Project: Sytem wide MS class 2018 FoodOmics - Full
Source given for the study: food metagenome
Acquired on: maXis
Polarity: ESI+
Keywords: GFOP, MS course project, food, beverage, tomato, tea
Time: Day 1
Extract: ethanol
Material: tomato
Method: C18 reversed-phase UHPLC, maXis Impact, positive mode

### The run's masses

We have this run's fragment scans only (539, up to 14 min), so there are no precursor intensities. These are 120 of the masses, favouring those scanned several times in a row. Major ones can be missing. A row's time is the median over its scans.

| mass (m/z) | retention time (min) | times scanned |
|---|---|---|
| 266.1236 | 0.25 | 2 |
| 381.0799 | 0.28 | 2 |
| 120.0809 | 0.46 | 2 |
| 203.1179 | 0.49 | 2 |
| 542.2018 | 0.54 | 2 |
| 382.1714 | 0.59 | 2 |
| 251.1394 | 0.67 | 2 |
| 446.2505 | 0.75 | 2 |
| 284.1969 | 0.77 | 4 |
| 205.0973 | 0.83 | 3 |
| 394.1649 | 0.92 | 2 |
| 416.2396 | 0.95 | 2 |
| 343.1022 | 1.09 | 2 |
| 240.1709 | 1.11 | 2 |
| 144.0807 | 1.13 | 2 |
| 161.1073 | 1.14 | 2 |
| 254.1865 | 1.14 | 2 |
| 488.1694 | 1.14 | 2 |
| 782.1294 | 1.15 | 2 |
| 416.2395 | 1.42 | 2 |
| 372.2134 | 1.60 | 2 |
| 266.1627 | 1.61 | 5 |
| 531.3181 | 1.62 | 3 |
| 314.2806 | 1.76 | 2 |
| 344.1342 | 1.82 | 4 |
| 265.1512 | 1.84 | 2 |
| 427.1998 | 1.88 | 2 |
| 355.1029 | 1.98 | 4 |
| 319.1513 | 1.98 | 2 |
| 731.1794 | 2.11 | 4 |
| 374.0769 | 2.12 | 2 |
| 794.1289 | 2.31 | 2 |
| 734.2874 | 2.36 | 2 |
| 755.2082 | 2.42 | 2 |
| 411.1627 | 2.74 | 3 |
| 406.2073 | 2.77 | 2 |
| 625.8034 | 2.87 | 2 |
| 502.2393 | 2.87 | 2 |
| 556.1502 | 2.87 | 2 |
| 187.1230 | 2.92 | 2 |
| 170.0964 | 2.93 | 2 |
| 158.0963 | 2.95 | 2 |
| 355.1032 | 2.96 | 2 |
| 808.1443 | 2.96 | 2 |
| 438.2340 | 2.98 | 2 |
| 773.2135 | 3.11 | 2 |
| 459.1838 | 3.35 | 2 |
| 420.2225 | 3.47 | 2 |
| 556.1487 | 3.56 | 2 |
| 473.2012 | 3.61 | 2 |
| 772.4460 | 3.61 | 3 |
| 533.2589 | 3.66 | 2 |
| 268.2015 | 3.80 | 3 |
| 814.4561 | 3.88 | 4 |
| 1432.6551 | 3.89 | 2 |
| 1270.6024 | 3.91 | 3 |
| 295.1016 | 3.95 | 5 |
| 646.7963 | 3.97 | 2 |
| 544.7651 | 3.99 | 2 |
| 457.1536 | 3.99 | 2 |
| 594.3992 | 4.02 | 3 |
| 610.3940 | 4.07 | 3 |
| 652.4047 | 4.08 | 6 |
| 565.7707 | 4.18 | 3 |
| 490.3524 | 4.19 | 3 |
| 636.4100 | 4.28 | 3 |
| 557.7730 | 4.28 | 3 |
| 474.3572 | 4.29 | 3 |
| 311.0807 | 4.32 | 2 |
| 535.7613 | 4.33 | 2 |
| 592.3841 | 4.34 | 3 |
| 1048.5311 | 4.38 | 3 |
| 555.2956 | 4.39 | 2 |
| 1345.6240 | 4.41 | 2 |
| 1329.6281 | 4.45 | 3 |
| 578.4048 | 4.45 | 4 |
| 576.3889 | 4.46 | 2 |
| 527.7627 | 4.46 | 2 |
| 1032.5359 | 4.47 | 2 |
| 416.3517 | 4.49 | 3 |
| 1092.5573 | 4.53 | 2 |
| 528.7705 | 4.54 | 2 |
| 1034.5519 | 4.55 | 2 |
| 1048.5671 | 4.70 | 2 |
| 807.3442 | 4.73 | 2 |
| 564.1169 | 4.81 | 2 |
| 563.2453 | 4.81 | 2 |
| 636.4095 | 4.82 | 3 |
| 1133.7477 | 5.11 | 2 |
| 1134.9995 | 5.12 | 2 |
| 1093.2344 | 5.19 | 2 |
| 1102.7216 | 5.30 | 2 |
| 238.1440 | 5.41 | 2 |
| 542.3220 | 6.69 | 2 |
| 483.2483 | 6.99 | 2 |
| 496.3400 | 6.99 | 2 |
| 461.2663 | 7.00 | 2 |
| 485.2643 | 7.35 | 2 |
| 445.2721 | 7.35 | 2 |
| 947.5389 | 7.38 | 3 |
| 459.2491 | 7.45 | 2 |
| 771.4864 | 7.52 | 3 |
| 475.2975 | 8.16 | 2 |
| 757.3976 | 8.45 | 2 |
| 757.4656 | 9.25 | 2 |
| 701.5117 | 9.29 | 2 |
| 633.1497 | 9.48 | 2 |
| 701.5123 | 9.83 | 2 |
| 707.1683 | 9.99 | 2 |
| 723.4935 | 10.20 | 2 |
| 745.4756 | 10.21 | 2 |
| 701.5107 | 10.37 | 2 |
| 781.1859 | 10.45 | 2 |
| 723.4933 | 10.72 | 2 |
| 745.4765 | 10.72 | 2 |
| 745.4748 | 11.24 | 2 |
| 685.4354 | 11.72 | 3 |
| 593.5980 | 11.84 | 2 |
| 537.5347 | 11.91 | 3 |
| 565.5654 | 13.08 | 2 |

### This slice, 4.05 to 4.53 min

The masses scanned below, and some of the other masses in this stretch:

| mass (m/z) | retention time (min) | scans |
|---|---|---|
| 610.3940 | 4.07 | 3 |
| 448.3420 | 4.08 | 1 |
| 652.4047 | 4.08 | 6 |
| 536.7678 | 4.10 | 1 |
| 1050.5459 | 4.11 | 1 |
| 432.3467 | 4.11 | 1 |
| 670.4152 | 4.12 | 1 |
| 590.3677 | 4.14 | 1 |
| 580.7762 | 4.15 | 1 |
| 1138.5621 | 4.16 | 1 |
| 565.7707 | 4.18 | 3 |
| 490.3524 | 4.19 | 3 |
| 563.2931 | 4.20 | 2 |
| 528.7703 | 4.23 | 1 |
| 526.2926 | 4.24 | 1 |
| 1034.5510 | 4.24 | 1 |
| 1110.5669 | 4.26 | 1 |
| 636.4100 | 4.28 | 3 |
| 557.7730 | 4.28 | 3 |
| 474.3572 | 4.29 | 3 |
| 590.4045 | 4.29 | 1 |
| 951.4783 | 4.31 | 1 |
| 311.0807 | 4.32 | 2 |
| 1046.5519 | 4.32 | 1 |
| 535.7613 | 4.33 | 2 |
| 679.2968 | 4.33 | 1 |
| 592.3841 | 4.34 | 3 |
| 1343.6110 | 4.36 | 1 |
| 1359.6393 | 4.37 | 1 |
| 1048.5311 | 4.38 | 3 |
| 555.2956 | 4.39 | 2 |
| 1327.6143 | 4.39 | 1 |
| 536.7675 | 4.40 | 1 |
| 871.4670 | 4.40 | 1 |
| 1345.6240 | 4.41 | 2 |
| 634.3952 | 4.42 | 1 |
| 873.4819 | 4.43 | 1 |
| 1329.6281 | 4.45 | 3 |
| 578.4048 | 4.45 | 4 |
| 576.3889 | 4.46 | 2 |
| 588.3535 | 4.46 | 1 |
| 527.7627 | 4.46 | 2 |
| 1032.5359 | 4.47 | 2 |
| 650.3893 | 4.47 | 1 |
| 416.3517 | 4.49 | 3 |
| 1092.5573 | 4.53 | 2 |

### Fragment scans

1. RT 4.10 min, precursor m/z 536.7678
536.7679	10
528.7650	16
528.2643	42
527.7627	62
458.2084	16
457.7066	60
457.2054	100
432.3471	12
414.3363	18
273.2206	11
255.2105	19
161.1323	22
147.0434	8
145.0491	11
Small ions: 161.1323 C12H17+.

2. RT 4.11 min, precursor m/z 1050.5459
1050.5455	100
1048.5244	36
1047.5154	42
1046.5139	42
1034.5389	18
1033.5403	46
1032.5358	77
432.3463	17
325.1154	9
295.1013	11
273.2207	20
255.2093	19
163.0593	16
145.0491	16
Likely formula C50H83NO22 ([M+H]+, ion C50H84NO22+). Confidence 0.93. Likely class: Steroids and steroid derivatives.
Fragment ions:
- m/z 145.0491 C6H9O4+
- m/z 163.0593 C6H11O5+
- m/z 273.2207 C19H29O+
- m/z 295.1013 C11H19O9+
- m/z 325.1154 C15H19NO7+•
- m/z 432.3463 C27H46NO3+
- m/z 1032.5358 C50H82NO21+ (loss of H2O)
- m/z 1033.5403 C50H83NO21+•
- m/z 1050.5455 C50H84NO22+ (precursor)
Candidates for C50H83NO22 [M+H]+, with the chance of each:
- Lycoperoside H, CC1CNC2C(C)C3C(CC4C5CCC6CC(OC7OC(CO)C(OC8OC(CO)C(O)C(OC9OCC(O)C(O)C9O)C8OC8OC(CO)C(O)C(O)C8O)C(O)C7O)CCC6(C)C5CCC43C)OC2(O)C1, p=0.18
- CC1CNC2(OC3CC4C5CCC6CC(OC7OC(CO)C(OC8OC(CO)C(O)C(OC9OCC(O)C(O)C9O)C8OC8OC(CO)C(O)C(O)C8O)C(O)C7O)CCC6(C)C5CCC4(C)C3C2C)C(O)C1 (in silico), p=0.15
- not listed, p=0.67

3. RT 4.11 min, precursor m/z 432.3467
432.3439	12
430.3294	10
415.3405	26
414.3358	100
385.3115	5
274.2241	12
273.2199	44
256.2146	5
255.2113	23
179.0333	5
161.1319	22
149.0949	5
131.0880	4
Likely formula C27H45NO3 ([M+H]+, ion C27H46NO3+). Confidence 0.98. Likely class: Steroids and steroid derivatives.
Fragment ions:
- m/z 161.1319 C12H17+
- m/z 255.2113 C19H27+ (loss of C8H19NO3)
- m/z 414.3358 C27H44NO2+ (loss of H2O)
- m/z 432.3439 C27H46NO3+ (precursor)
Candidates for C27H45NO3 [M+H]+, with the chance of each:
- CC1CNC2(OC3CC4C5CCC6CC(O)CCC6(C)C5CCC4(C)C3C2C)C(O)C1, p=0.09
- CC1CNC2C(C)C3C(CC4C5CCC6CC(O)CCC6(C)C5CCC43C)OC2(O)C1, p=0.04
- CC1CNC2(CC1O)OC1CC3C4CCC5CC(O)CCC5(C)C4CCC3(C)C1C2C, p=0.04
- not listed, p=0.83

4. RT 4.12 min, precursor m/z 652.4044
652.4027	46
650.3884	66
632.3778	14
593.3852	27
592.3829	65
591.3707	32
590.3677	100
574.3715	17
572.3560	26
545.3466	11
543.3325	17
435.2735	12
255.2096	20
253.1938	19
Likely formula C35H57NO10 ([M+H]+, ion C35H58NO10+). A better scan would help confirm this. Confidence 0.80.
Fragment ions:
- m/z 255.2096 C19H27+
- m/z 435.2735 C25H39O6+
- m/z 543.3325 C32H47O7+
- m/z 545.3466 C32H49O7+ (loss of C3H9NO3)
- m/z 572.3560 C33H50NO7+
- m/z 574.3715 C33H52NO7+ (loss of C2H6O3)
- m/z 590.3677 C33H52NO8+ (loss of C2H6O2)
- m/z 592.3829 C33H54NO8+ (loss of C2H4O2)
- m/z 652.4027 C35H58NO10+ (precursor)
Candidates for C35H57NO10 [M+H]+, with the chance of each:
- CC(=O)OC1CC(CO)CNC12OC1CC3C4CCC5CC(OC6OC(CO)C(O)C(O)C6O)CCC5(C)C4CCC3(C)C1C2C (in silico), p=0.15
- not listed, p=0.85

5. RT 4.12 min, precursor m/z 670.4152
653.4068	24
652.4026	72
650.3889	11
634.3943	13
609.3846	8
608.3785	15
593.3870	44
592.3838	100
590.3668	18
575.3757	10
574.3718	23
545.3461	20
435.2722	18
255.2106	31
Ion formula probably C35H60NO11+. This ion alone may not settle the call. Confidence 0.73.
Fragment ions:
- m/z 255.2106 C19H27+
- m/z 435.2722 C25H39O6+
- m/z 545.3461 C32H49O7+
- m/z 574.3718 C33H52NO7+
- m/z 590.3668 C33H52NO8+
- m/z 592.3838 C33H54NO8+ (loss of C2H6O3)
- m/z 608.3785 C33H54NO9+ (loss of C2H6O2)
- m/z 634.3943 C35H56NO9+ (loss of 2 H2O)
- m/z 652.4026 C35H58NO10+ (loss of H2O)

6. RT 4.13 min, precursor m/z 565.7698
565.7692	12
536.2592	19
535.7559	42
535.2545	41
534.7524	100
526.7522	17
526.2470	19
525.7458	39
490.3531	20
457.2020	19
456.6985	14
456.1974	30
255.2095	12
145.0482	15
Unassigned.

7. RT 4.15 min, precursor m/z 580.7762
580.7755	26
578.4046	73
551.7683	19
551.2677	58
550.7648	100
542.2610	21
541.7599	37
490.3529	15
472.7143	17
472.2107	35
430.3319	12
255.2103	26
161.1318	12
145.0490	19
Losses from the precursor: CH2O to 550.7648. Small ions: 161.1318 C12H17+.

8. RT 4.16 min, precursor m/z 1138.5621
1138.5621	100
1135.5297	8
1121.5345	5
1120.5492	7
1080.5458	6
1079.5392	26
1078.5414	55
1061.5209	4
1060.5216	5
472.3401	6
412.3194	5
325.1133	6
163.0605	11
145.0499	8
Ion formula probably C53H88NO25+. Confidence 0.64.
Fragment ions:
- m/z 145.0499 C6H9O4+
- m/z 163.0605 C6H11O5+
- m/z 325.1133 C12H21O10+
- m/z 412.3194 C27H42NO2+
- m/z 472.3401 C29H46NO4+
- m/z 1078.5414 C51H84NO23+ (loss of C2H4O2)
- m/z 1120.5492 C53H86NO24+ (loss of H2O)
- m/z 1121.5345 C53H85O25+ (loss of NH3)
- m/z 1138.5621 C53H88NO25+ (precursor)

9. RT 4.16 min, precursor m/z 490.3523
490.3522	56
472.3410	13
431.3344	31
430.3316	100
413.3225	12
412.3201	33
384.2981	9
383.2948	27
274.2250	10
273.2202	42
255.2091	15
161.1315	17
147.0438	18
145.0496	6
Composition C29H48NO5+; not identified further. Confidence 1.00. Likely class: Steroids and steroid derivatives.
Fragment ions:
- m/z 145.0496 C6H9O4+
- m/z 147.0438 C9H7O2+
- m/z 161.1315 C12H17+
- m/z 273.2202 C19H29O+
- m/z 383.2948 C26H39O2+ (loss of C3H9NO3)
- m/z 412.3201 C27H42NO2+ (loss of C2H6O3)
- m/z 430.3316 C27H44NO3+ (loss of C2H4O2)
- m/z 472.3410 C29H46NO4+ (loss of H2O)
- m/z 490.3522 C29H48NO5+ (precursor)

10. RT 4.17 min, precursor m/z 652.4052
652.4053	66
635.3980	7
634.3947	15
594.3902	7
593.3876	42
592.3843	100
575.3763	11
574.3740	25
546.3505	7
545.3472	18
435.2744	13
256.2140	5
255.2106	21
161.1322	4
Likely formula C35H57NO10 ([M+H]+, ion C35H58NO10+). Confidence 0.87.
Fragment ions:
- m/z 161.1322 C12H17+
- m/z 255.2106 C19H27+
- m/z 435.2744 C25H39O6+
- m/z 545.3472 C32H49O7+ (loss of C3H9NO3)
- m/z 574.3740 C33H52NO7+ (loss of C2H6O3)
- m/z 592.3843 C33H54NO8+ (loss of C2H4O2)
- m/z 634.3947 C35H56NO9+ (loss of H2O)
- m/z 652.4053 C35H58NO10+ (precursor)
Candidates for C35H57NO10 [M+H]+, with the chance of each:
- CC(=O)OC1CC(CO)CNC12OC1CC3C4CCC5CC(OC6OC(CO)C(O)C(O)C6O)CCC5(C)C4CCC3(C)C1C2C (in silico), p=0.21
- not listed, p=0.79

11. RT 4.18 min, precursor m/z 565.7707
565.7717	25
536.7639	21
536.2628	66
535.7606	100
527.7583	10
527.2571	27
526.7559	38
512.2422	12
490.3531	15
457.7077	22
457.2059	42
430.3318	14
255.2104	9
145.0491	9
Losses from the precursor: CH2O to 535.7606.

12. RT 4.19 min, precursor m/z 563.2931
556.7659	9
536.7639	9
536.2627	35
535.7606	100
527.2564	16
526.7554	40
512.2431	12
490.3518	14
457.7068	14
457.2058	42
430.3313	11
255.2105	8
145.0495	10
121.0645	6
Small ions: 145.0495 C6H9O4+, 121.0645 C8H9O+.

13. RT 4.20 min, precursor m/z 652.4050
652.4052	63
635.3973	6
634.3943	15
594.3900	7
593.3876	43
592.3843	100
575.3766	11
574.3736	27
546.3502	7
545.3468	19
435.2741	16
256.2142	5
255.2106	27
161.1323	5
Likely formula C35H57NO10 ([M+H]+, ion C35H58NO10+). Confidence 0.87.
Fragment ions:
- m/z 161.1323 C12H17+
- m/z 255.2106 C19H27+
- m/z 435.2741 C25H39O6+
- m/z 545.3468 C32H49O7+ (loss of C3H9NO3)
- m/z 574.3736 C33H52NO7+ (loss of C2H6O3)
- m/z 592.3843 C33H54NO8+ (loss of C2H4O2)
- m/z 634.3943 C35H56NO9+ (loss of H2O)
- m/z 652.4052 C35H58NO10+ (precursor)
Candidates for C35H57NO10 [M+H]+, with the chance of each:
- CC(=O)OC1CC(CO)CNC12OC1CC3C4CCC5CC(OC6OC(CO)C(O)C(O)C6O)CCC5(C)C4CCC3(C)C1C2C (in silico), p=0.21
- not listed, p=0.79

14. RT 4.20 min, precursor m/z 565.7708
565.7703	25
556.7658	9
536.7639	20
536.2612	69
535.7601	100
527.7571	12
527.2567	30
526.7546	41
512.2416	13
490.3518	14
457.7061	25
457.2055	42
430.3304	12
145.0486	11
Losses from the precursor: CH2O to 535.7601.

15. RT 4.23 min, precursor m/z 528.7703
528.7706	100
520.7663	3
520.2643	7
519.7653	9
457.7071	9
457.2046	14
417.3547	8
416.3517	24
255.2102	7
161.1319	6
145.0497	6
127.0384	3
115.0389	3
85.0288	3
Small ions: 161.1319 C12H17+, 145.0497 C6H9O4+, 115.0389 C5H7O3+, 85.0288 C4H5O2+.

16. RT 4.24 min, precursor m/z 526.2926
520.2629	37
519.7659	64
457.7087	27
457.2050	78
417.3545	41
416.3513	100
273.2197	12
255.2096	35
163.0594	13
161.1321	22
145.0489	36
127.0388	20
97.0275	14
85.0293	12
Small ions: 161.1321 C12H17+, 127.0388 C6H7O3+.

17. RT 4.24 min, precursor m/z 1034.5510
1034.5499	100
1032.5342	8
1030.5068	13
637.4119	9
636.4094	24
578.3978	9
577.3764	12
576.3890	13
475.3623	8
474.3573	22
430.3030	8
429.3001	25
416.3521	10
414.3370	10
Likely formula C50H83NO21 ([M+H]+, ion C50H84NO21+). Confidence 0.76.
Fragment ions:
- m/z 414.3370 C27H44NO2+
- m/z 416.3521 C27H46NO2+
- m/z 429.3001 C27H41O4+
- m/z 474.3573 C29H48NO4+
- m/z 576.3890 C33H54NO7+
- m/z 578.3978 C37H54O5+•
- m/z 636.4094 C35H58NO9+
- m/z 1034.5499 C50H84NO21+ (precursor)

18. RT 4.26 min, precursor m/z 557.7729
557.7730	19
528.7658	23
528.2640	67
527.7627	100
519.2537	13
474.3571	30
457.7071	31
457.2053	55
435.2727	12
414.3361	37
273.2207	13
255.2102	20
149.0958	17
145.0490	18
Losses from the precursor: CH2O to 527.7627. Small ions: 149.0958 C10H13O+.

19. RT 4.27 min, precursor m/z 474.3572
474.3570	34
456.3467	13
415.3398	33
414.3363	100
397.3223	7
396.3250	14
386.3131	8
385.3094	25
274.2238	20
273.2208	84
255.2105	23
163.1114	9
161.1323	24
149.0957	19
Composition C29H48NO4+; not identified further. Confidence 0.99. Likely class: Steroids and steroid derivatives.
Fragment ions:
- m/z 149.0957 C10H13O+
- m/z 161.1323 C12H17+
- m/z 163.1114 C11H15O+
- m/z 255.2105 C19H27+
- m/z 273.2208 C19H29O+
- m/z 385.3094 C26H41O2+ (loss of C3H7NO2)
- m/z 396.3250 C27H42NO+ (loss of C2H6O3)
- m/z 414.3363 C27H44NO2+ (loss of C2H4O2)
- m/z 456.3467 C29H46NO3+ (loss of H2O)
- m/z 474.3570 C29H48NO4+ (precursor)

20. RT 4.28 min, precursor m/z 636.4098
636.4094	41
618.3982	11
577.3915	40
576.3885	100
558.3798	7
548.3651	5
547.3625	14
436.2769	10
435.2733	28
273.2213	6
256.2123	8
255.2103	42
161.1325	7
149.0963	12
Likely formula C35H57NO9 ([M+H]+, ion C35H58NO9+). Confidence 0.95. Likely class: Steroids and steroid derivatives.
Fragment ions:
- m/z 149.0963 C10H13O+
- m/z 161.1325 C12H17+
- m/z 255.2103 C19H27+
- m/z 273.2213 C19H29O+
- m/z 435.2733 C25H39O6+
- m/z 547.3625 C32H51O7+ (loss of C3H7NO2)
- m/z 558.3798 C33H52NO6+ (loss of C2H6O3)
- m/z 576.3885 C33H54NO7+ (loss of C2H4O2)
- m/z 618.3982 C35H56NO8+ (loss of H2O)
- m/z 636.4094 C35H58NO9+ (precursor)
Candidates for C35H57NO9 [M+H]+, with the chance of each:
- CC(=O)OC1CC(C)CNC12OC1CC3C4CCC5CC(OC6OC(CO)C(O)C(O)C6O)CCC5(C)C4CCC3(C)C1C2C (in silico), p=0.19
- not listed, p=0.81

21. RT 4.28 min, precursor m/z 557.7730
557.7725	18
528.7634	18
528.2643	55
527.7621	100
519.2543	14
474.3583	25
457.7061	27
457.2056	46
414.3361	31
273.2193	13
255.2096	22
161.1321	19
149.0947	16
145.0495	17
Losses from the precursor: CH2O to 527.7621. Small ions: 161.1321 C12H17+, 145.0495 C6H9O4+.

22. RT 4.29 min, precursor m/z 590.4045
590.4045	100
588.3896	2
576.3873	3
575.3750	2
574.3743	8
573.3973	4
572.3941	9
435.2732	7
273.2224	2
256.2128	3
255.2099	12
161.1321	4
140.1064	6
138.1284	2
Ion formula probably C34H56NO7+. Confidence 0.78.
Fragment ions:
- m/z 138.1284 C9H16N+
- m/z 140.1064 C8H14NO+
- m/z 161.1321 C12H17+
- m/z 255.2099 C19H27+
- m/z 435.2732 C25H39O6+ (loss of C9H17NO)
- m/z 572.3941 C34H54NO6+ (loss of H2O)
- m/z 574.3743 C33H52NO7+ (loss of CH4)
- m/z 576.3873 C33H54NO7+ (loss of CH2)
- m/z 590.4045 C34H56NO7+ (precursor)

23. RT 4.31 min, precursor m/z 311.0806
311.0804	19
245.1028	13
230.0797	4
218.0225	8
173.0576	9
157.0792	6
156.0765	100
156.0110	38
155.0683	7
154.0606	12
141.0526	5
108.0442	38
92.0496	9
[M+H]+ of C12H14N4O4S, probably Sulfadimethoxine, COc1cc(NS(=O)(=O)c2ccc(N)cc2)nc(OC)n1. Confidence 0.79. Likely class: Benzene and substituted derivatives.
Fragment ions:
- m/z 92.0496 C6H6N+
- m/z 108.0442 C6H6NO+
- m/z 154.0606 C6H8N3O2+ (loss of C6H7NO2S)
- m/z 156.0110 C6H6NO2S+ (loss of C6H9N3O2)
- m/z 156.0765 C6H10N3O2+ (loss of C6H5NO2S)
- m/z 218.0225 C6H8N3O4S+ (loss of C6H7N)
- m/z 245.1028 C12H13N4O2+ (loss of H2O2S)
- m/z 311.0804 C12H15N4O4S+ (precursor)
Candidates for C12H14N4O4S [M+H]+, with the chance of each:
- Sulfadimethoxine, COc1cc(NS(=O)(=O)c2ccc(N)cc2)nc(OC)n1, p=0.79
- sulphamoprine, COc1cc(OC)nc(NS(=O)(=O)c2ccc(N)cc2)n1, p=0.09
- Sulfadoxine, COc1ncnc(NS(=O)(=O)c2ccc(N)cc2)c1OC, p=0.05
- not listed, p=0.07

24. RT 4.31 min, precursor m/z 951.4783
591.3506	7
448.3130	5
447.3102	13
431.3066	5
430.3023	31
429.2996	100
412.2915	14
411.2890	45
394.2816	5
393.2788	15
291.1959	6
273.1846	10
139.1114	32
Likely formula C45H74O21 ([M+H]+, ion C45H75O21+). Confidence 0.80. Likely class: Steroids and steroid derivatives.
Fragment ions:
- m/z 139.1114 C9H15O+
- m/z 273.1846 C18H25O2+
- m/z 291.1959 C18H27O3+
- m/z 393.2788 C27H37O2+
- m/z 411.2890 C27H39O3+
- m/z 429.2996 C27H41O4+
- m/z 447.3102 C27H43O5+
- m/z 591.3506 C33H51O9+

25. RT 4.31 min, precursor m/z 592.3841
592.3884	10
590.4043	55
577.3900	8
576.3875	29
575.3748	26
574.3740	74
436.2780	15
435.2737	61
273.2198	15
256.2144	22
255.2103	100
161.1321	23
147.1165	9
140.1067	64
Likely formula C33H53NO8 ([M+H]+, ion C33H54NO8+). Confidence 0.90. Likely class: Steroids and steroid derivatives.
Fragment ions:
- m/z 140.1067 C8H14NO+
- m/z 147.1165 C11H15+
- m/z 161.1321 C12H17+
- m/z 255.2103 C19H27+
- m/z 435.2737 C25H39O6+ (loss of C8H15NO2)
- m/z 574.3740 C33H52NO7+ (loss of H2O)
- m/z 592.3884 C33H54NO8+ (precursor)

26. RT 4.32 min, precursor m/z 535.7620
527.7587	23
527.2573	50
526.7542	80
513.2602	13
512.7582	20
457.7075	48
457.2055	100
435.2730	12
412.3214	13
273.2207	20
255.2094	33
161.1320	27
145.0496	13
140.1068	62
Small ions: 161.1320 C12H17+, 145.0496 C6H9O4+, 140.1068 C8H14NO+.

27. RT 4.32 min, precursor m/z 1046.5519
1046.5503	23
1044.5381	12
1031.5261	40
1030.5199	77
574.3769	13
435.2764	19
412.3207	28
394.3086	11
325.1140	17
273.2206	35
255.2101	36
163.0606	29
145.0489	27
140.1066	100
Ion formula probably C51H84NO21+. Confidence 0.56.
Fragment ions:
- m/z 140.1066 C8H14NO+
- m/z 145.0489 C6H9O4+
- m/z 163.0606 C6H11O5+
- m/z 255.2101 C19H27+
- m/z 273.2206 C19H29O+
- m/z 394.3086 C27H40NO+
- m/z 412.3207 C27H42NO2+
- m/z 435.2764 C28H37NO3+•
- m/z 1030.5199 C50H80NO21+ (loss of CH4)
- m/z 1031.5261 C50H81NO21+•
- m/z 1046.5503 C51H84NO21+ (precursor)

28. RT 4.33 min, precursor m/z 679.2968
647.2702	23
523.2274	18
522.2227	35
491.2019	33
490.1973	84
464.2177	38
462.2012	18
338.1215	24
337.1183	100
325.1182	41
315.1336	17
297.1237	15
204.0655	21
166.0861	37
Tentatively Hv-NCC-1, COC(=O)C1C(=O)c2c([nH]c(Cc3[nH]c(C=O)c(C)c3CCO)c2C)C1c1[nH]c(CC2NC(=O)C(C(O)CO)=C2C)c(C)c1CCC(=O)O (C35H42N4O10, [M+H]+). Confidence 0.69. Likely class: Tetrapyrroles and derivatives.
Fragment ions:
- m/z 166.0861 C9H12NO2+
- m/z 204.0655 C11H10NO3+
- m/z 297.1237 C17H17N2O3+
- m/z 315.1336 C17H19N2O4+
- m/z 325.1182 C18H17N2O4+
- m/z 337.1183 C19H17N2O4+
- m/z 462.2012 C26H28N3O5+
- m/z 464.2177 C26H30N3O5+
- m/z 490.1973 C27H28N3O6+ (loss of C8H15NO4)
- m/z 522.2227 C28H32N3O7+ (loss of C7H11NO3)
- m/z 523.2274 C25H35N2O10+ (loss of C10H8N2)
- m/z 647.2702 C34H39N4O9+ (loss of CH4O)
Candidates for C35H42N4O10 [M+H]+, with the chance of each:
- Hv-NCC-1, COC(=O)C1C(=O)c2c([nH]c(Cc3[nH]c(C=O)c(C)c3CCO)c2C)C1c1[nH]c(CC2NC(=O)C(C(O)CO)=C2C)c(C)c1CCC(=O)O, p=0.69
- not listed, p=0.31

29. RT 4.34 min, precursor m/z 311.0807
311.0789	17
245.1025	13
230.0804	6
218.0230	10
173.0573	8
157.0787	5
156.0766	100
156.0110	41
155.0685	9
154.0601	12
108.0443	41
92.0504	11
[M+H]+ of C12H14N4O4S, probably Sulfadimethoxine, COc1cc(NS(=O)(=O)c2ccc(N)cc2)nc(OC)n1. Confidence 0.79. Likely class: Benzene and substituted derivatives.
Fragment ions:
- m/z 108.0443 C6H6NO+
- m/z 154.0601 C6H8N3O2+ (loss of C6H7NO2S)
- m/z 156.0110 C6H6NO2S+ (loss of C6H9N3O2)
- m/z 156.0766 C6H10N3O2+ (loss of C6H5NO2S)
- m/z 218.0230 C6H8N3O4S+ (loss of C6H7N)
- m/z 245.1025 C12H13N4O2+ (loss of H2O2S)
- m/z 311.0789 C12H15N4O4S+ (precursor)
Candidates for C12H14N4O4S [M+H]+, with the chance of each:
- Sulfadimethoxine, COc1cc(NS(=O)(=O)c2ccc(N)cc2)nc(OC)n1, p=0.79
- sulphamoprine, COc1cc(OC)nc(NS(=O)(=O)c2ccc(N)cc2)n1, p=0.09
- Sulfadoxine, COc1ncnc(NS(=O)(=O)c2ccc(N)cc2)c1OC, p=0.05
- not listed, p=0.07

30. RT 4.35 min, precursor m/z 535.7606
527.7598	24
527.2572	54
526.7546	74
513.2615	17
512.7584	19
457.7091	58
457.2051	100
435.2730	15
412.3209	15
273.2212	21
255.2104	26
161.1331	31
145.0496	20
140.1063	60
Small ions: 145.0496 C6H9O4+.

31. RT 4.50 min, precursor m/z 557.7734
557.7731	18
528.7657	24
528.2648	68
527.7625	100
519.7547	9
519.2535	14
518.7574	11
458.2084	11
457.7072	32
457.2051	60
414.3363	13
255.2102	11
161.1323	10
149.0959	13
Losses from the precursor: CH2O to 527.7625. Small ions: 161.1323 C12H17+, 149.0959 C10H13O+.

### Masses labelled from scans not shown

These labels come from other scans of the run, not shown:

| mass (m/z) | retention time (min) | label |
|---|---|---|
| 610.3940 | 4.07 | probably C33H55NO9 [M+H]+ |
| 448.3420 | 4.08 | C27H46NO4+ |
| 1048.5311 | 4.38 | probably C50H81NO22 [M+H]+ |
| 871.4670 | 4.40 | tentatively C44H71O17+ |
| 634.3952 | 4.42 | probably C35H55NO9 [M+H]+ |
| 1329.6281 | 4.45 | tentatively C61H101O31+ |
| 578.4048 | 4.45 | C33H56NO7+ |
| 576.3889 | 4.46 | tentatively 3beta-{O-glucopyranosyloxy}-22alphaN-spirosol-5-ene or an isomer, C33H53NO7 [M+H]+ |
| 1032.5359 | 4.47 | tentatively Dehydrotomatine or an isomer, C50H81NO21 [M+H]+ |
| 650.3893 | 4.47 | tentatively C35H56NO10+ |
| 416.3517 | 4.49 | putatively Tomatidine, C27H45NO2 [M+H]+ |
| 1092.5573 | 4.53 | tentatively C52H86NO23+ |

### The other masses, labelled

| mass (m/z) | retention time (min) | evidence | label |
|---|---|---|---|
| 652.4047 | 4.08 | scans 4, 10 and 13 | probably C35H57NO10 [M+H]+ |
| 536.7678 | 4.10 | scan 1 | unassigned |
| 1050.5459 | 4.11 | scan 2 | probably C50H83NO22 [M+H]+ |
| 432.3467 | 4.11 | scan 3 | probably C27H45NO3 [M+H]+ |
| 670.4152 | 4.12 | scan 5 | tentatively C35H60NO11+ |
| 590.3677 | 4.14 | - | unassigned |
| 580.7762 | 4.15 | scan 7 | unassigned |
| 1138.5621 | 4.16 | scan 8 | tentatively C53H88NO25+ |
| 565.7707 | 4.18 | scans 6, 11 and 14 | unassigned |
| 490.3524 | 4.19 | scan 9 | C29H48NO5+ |
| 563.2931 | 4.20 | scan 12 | unassigned |
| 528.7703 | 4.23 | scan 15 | unassigned |
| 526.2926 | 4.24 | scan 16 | unassigned |
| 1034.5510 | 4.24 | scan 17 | probably C50H83NO21 [M+H]+ |
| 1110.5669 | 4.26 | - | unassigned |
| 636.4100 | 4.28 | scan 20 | probably C35H57NO9 [M+H]+ |
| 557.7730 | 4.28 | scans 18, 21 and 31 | unassigned |
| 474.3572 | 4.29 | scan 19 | C29H48NO4+ |
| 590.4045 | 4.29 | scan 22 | tentatively C34H56NO7+ |
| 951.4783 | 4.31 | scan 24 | probably C45H74O21 [M+H]+ |
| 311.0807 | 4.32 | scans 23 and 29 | likely Sulfadimethoxine, C12H14N4O4S [M+H]+, often an added standard |
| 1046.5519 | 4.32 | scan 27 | tentatively C51H84NO21+ |
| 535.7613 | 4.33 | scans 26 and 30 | unassigned |
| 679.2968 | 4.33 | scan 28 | tentatively Hv-NCC-1, C35H42N4O10 [M+H]+ |
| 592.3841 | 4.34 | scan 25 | probably C33H53NO8 [M+H]+ |
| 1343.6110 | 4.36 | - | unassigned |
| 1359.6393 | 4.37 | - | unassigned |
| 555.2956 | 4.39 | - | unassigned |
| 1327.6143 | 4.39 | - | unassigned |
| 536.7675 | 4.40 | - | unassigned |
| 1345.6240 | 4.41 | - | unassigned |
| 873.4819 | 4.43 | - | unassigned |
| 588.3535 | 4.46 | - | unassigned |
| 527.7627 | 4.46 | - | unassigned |